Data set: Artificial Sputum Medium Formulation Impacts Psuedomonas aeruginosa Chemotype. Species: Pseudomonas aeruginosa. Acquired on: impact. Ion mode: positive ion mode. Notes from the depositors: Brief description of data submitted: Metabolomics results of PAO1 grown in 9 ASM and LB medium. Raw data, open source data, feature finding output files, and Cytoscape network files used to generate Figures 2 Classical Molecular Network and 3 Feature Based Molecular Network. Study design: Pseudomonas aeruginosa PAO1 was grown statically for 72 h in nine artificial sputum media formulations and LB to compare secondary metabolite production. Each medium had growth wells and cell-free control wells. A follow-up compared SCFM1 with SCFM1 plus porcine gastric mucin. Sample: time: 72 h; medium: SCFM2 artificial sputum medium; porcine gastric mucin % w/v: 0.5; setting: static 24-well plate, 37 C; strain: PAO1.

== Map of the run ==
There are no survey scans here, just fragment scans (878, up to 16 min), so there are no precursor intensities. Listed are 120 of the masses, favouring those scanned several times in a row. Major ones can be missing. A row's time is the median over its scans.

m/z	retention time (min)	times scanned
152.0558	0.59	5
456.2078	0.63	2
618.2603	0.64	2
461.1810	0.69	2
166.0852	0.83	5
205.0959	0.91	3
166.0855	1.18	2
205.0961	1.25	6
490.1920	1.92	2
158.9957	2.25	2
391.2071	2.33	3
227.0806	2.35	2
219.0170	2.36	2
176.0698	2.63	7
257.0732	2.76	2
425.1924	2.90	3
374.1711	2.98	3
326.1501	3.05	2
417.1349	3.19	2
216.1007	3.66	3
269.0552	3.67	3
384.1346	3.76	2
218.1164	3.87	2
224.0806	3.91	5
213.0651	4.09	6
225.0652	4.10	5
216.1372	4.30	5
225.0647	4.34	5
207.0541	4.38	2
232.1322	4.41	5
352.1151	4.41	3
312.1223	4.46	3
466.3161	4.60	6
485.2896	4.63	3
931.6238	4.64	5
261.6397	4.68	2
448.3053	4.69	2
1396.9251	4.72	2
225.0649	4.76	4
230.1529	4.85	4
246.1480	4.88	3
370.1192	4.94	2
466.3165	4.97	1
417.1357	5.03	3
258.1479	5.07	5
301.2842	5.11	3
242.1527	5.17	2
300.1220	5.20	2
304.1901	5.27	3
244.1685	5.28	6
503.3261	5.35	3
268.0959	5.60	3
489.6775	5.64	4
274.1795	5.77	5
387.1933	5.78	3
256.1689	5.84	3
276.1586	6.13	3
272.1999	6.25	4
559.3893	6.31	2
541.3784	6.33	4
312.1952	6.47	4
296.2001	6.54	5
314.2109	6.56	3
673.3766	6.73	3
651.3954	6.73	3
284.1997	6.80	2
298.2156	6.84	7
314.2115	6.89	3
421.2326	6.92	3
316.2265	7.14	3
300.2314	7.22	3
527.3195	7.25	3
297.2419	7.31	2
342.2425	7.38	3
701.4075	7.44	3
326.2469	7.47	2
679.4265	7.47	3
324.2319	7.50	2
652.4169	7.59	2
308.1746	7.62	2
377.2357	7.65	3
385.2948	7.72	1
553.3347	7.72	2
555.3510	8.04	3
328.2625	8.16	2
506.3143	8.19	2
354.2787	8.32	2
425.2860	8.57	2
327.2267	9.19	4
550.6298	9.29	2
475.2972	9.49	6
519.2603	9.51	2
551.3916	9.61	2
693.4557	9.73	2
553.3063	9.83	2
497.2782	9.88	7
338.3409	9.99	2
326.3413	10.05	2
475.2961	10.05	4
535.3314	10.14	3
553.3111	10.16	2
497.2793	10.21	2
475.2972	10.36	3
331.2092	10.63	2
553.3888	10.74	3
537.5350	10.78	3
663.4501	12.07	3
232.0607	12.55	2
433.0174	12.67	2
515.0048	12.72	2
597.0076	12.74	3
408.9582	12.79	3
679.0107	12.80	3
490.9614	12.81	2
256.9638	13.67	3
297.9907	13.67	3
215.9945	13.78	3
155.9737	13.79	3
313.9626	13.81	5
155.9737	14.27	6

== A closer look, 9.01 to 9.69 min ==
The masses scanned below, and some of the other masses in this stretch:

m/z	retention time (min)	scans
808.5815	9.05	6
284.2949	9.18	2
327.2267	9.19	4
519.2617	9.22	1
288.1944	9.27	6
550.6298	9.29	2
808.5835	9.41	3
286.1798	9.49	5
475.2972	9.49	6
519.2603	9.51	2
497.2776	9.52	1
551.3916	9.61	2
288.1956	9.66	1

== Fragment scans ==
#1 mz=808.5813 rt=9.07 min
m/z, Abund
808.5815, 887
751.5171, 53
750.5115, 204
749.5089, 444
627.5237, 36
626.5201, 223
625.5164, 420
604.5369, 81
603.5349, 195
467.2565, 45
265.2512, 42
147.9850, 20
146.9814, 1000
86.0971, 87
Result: Likely formula C44H84NO8P ([M+Na]+, ion C44H84NNaO8P+). Class: Glycerophospholipids.
Peaks: 86.0971 = C5H12N+; 146.9814 = C2H5NaO4P+; 626.5201 = C35H74NNaO4P+; 749.5089 = C41H75NaO8P+ loss of C3H9N; 808.5815 = C44H84NNaO8P+ (precursor)

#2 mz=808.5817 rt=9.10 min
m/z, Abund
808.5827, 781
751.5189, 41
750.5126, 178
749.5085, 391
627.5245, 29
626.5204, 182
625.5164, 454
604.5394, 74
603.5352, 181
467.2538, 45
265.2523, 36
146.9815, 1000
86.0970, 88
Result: Likely formula C44H84NO8P ([M+Na]+, ion C44H84NNaO8P+). Class: Glycerophospholipids.
Peaks: 86.0970 = C5H12N+; 146.9815 = C2H5NaO4P+; 467.2538 = C23H41NaO6P+; 603.5352 = C39H71O4+; 749.5085 = C41H75NaO8P+ loss of C3H9N; 808.5827 = C44H84NNaO8P+ (precursor)

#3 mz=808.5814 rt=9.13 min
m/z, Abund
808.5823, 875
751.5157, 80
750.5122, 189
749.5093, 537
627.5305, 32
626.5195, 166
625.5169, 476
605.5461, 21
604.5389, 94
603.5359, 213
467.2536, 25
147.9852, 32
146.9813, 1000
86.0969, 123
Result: Likely formula C44H84NO8P ([M+Na]+, ion C44H84NNaO8P+). Class: Glycerophospholipids.
Peaks: 86.0969 = C5H12N+; 146.9813 = C2H5NaO4P+; 749.5093 = C41H75NaO8P+ loss of C3H9N; 808.5823 = C44H84NNaO8P+ (precursor)

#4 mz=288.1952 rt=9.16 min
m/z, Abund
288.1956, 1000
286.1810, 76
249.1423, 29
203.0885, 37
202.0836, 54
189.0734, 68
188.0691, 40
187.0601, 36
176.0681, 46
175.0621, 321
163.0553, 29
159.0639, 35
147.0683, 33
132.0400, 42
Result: Ion formula C18H26NO2+; adduct and structure open. A better scan would help confirm this.

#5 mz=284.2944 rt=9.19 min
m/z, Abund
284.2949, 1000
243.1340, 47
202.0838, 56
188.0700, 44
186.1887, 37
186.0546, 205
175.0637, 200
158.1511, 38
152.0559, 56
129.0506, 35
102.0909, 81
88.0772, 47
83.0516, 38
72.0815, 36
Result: Ion formula probably C18H38NO+.

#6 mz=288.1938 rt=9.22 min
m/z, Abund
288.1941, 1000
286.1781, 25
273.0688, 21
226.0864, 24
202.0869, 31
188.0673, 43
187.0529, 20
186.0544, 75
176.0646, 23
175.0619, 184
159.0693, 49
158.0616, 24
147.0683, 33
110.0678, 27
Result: Ion formula C18H26NO2+; adduct and structure open. A better scan would help confirm this.

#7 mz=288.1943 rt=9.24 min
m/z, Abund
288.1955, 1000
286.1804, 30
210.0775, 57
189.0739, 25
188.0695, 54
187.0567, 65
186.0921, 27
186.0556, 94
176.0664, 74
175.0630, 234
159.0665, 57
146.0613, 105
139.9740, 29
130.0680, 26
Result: Ion formula C18H26NO2+; adduct and structure open. A better scan would help confirm this.

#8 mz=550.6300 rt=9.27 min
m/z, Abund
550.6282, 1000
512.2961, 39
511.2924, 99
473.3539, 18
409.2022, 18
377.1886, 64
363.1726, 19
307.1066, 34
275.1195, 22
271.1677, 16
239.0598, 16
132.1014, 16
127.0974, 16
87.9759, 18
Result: Ion formula probably C38H80N+. A better scan would help confirm this.

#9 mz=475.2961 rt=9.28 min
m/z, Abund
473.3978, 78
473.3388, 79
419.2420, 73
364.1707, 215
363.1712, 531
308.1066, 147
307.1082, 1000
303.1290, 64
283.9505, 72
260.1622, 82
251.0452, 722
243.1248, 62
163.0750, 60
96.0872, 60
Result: Likely formula C28H43O4P ([M+H]+, ion C28H44O4P+).
Ranked candidates for C28H43O4P [M+H]+: bis(2,4-ditert-butylphenyl) hydrogen phosphate, CC(C)(C)c1ccc(OP(=O)(O)Oc2ccc(C(C)(C)C)cc2C(C)(C)C)c(C(C)(C)C)c1 (0.41); none of these (0.59)
Peaks: 251.0452 = C12H12O4P+; 307.1082 = C16H20O4P+; 363.1712 = C20H28O4P+

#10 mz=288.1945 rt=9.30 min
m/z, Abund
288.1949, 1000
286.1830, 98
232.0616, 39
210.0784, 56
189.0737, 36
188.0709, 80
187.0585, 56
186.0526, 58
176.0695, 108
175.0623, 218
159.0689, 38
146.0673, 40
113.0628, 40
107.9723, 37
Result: Ion formula C18H26NO2+; adduct and structure open.

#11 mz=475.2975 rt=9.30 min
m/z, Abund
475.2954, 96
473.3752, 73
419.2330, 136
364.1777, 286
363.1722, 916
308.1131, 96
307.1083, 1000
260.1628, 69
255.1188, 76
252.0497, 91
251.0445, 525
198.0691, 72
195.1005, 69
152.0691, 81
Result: Tentatively bis(2,4-ditert-butylphenyl) hydrogen phosphate, CC(C)(C)c1ccc(OP(=O)(O)Oc2ccc(C(C)(C)C)cc2C(C)(C)C)c(C(C)(C)C)c1 (C28H43O4P, [M+H]+). Class: Organic phosphoric acids and derivatives.
Ranked candidates for C28H43O4P [M+H]+: bis(2,4-ditert-butylphenyl) hydrogen phosphate, CC(C)(C)c1ccc(OP(=O)(O)Oc2ccc(C(C)(C)C)cc2C(C)(C)C)c(C(C)(C)C)c1 (0.67); none of these (0.33)
Peaks: 251.0445 = C12H12O4P+; 307.1083 = C16H20O4P+; 363.1722 = C20H28O4P+; 419.2330 = C24H36O4P+ loss of C4H8; 475.2954 = C28H44O4P+ (precursor)

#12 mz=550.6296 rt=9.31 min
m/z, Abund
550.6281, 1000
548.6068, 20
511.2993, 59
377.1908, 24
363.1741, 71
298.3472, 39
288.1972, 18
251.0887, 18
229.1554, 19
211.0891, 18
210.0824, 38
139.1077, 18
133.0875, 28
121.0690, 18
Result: Ion formula probably C38H80N+. A better scan would help confirm this.

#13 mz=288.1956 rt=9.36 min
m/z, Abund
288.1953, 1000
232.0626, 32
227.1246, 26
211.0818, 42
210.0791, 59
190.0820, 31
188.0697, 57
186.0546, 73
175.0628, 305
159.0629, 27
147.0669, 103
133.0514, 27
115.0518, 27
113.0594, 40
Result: Ion formula probably C18H26NO2+.
Peaks: 113.0594 = C6H9O2+; 147.0669 = C9H9NO+•; 175.0628 = C10H9NO2+•; 188.0697 = C11H10NO2+; 288.1953 = C18H26NO2+ (precursor)

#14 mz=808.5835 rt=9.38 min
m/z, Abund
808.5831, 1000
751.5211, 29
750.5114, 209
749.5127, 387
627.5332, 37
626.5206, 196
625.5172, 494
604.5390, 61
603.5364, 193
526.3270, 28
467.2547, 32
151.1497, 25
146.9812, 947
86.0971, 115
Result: Likely formula C44H84NO8P ([M+Na]+, ion C44H84NNaO8P+). Class: Glycerophospholipids.
Peaks: 86.0971 = C5H12N+; 146.9812 = C2H5NaO4P+; 750.5114 = C41H76NaO8P+•; 808.5831 = C44H84NNaO8P+ (precursor)

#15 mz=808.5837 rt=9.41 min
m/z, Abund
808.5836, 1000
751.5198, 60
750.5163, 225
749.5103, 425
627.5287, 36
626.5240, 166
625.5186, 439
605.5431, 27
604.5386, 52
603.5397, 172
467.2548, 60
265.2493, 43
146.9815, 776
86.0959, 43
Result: Likely formula C44H84NO8P ([M+Na]+, ion C44H84NNaO8P+). Class: Glycerophospholipids.
Peaks: 86.0959 = C5H12N+; 146.9815 = C2H5NaO4P+; 265.2493 = C16H34NaO+; 467.2548 = C23H41NaO6P+; 749.5103 = C41H75NaO8P+ loss of C3H9N; 750.5163 = C41H76NaO8P+•; 808.5836 = C44H84NNaO8P+ (precursor)

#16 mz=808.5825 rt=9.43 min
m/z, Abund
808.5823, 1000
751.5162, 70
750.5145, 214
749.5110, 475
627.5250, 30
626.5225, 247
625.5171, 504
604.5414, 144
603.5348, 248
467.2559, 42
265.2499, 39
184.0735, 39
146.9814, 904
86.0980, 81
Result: Likely formula C44H84NO8P ([M+Na]+, ion C44H84NNaO8P+). Class: Glycerophospholipids.
Peaks: 146.9814 = C2H5NaO4P+; 265.2499 = C16H34NaO+; 749.5110 = C41H75NaO8P+ loss of C3H9N; 808.5823 = C44H84NNaO8P+ (precursor)

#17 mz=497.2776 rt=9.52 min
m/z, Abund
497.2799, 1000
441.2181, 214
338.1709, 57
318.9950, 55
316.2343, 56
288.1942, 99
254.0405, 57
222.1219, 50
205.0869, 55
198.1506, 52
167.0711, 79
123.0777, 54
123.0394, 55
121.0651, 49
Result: This mass peaks at the same time as that of scan 11, and the two masses fit one molecule, C28H43O4P, as [M+H]+ there and [M+Na]+ here. From this scan alone: Ion formula probably C24H41N4O5S+. A better scan would help confirm this.
Ranked candidates for C24H40N4O5S [M+H]+: Cc1c(C)c(S(=O)(=O)NC(N)=NCCCC(N)C(=O)OC(C)(C)C)c(C)c2c1OC(C)(C)CC2 (0.30); none of these (0.70)
Peaks: 121.0651 = C8H9O+; 123.0394 = C2H7N2O4+; 222.1219 = C11H16N3O2+; 254.0405 = C15H10O2S+•; 288.1942 = C18H26NO2+; 338.1709 = C16H24N3O5+; 441.2181 = C20H33N4O5S+ loss of C4H8; 497.2799 = C24H41N4O5S+ (precursor)

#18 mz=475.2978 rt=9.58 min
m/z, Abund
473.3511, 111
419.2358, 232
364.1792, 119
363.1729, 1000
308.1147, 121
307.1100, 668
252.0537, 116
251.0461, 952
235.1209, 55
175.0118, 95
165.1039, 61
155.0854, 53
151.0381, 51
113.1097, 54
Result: Likely formula C28H43O4P ([M+H]+, ion C28H44O4P+). Class: Organic phosphoric acids and derivatives.
Peaks: 155.0854 = C12H11+; 251.0461 = C12H12O4P+; 252.0537 = C12H13O4P+•; 307.1100 = C16H20O4P+; 363.1729 = C20H28O4P+; 419.2358 = C24H36O4P+ loss of C4H8

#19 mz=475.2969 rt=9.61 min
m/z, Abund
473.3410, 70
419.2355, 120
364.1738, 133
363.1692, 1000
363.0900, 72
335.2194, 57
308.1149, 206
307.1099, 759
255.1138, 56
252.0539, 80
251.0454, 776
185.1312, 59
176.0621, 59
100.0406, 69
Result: Likely formula C28H43O4P ([M+H]+, ion C28H44O4P+). Class: Organic phosphoric acids and derivatives.
Peaks: 185.1312 = C14H17+; 251.0454 = C12H12O4P+; 255.1138 = C13H20O3P+; 307.1099 = C16H20O4P+; 363.1692 = C20H28O4P+; 419.2355 = C24H36O4P+ loss of C4H8

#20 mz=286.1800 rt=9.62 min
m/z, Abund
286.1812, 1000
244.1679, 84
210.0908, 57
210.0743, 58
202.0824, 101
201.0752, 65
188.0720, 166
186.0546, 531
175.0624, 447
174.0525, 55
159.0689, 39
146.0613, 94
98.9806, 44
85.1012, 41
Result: Likely formula C18H23NO2 ([M+H]+, ion C18H24NO2+). Class: Quinolines and derivatives. A better scan would help confirm this.
Ranked candidates for C18H23NO2 [M+H]+: 1-hydroxy-2-(non-1-en-1-yl)quinolin-4-one, CCCCCCCC=Cc1cc(=O)c2ccccc2n1O (0.28); CCCCCCCC=Cc1[nH]c2ccccc2c(=O)c1O (in silico) (0.11); none of these (0.61)
Peaks: 85.1012 = C6H13+; 175.0624 = C10H9NO2+•; 186.0546 = C11H8NO2+; 244.1679 = C16H22NO+ loss of C2H2O; 286.1812 = C18H24NO2+ (precursor)

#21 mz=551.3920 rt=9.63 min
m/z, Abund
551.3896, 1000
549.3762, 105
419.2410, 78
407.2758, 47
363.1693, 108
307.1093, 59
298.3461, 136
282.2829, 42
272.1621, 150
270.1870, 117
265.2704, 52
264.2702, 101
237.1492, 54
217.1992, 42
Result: Formula: undetermined. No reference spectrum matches.

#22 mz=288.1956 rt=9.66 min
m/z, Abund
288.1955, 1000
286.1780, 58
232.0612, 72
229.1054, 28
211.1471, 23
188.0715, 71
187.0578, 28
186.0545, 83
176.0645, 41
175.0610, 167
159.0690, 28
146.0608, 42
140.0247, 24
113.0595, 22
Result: Ion formula C18H26NO2+; adduct and structure open. A better scan would help confirm this.

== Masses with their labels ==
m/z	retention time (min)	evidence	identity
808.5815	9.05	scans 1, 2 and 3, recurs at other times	probably C44H84NO8P [M+Na]+ (perhaps background, or a peak's tail)
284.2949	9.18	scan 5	tentatively C18H38NO+
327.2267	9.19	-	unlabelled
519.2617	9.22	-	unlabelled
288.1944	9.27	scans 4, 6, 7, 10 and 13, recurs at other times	probably C18H26NO2+ (perhaps background, or a peak's tail)
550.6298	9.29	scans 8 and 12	tentatively C38H80N+
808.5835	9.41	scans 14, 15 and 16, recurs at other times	probably C44H84NO8P [M+Na]+ (perhaps background, or a peak's tail)
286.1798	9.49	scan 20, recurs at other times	probably C18H23NO2 [M+H]+ (perhaps background, or a peak's tail)
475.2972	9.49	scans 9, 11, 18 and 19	tentatively bis(2,4-ditert-butylphenyl) hydrogen phosphate, C28H43O4P [M+H]+, usually a lab contaminant
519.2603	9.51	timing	probably [M+2Na-H]+ of the molecule that gives 475.2972 (C28H43O4P), usually a lab contaminant
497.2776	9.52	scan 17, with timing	tentatively C24H41N4O5S+, though it may just be [M+Na]+ of the molecule that gives 475.2972 (C28H43O4P), usually a lab contaminant
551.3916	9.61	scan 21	unlabelled
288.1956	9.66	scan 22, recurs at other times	probably C18H26NO2+ (perhaps background, or a peak's tail)

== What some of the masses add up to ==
- At 9.49 min, 2 masses probably come from one molecule, tentatively bis(2,4-ditert-butylphenyl) hydrogen phosphate (C28H43O4P), usually a lab contaminant: 475.2972 [M+H]+ and 519.2603 [M+2Na-H]+.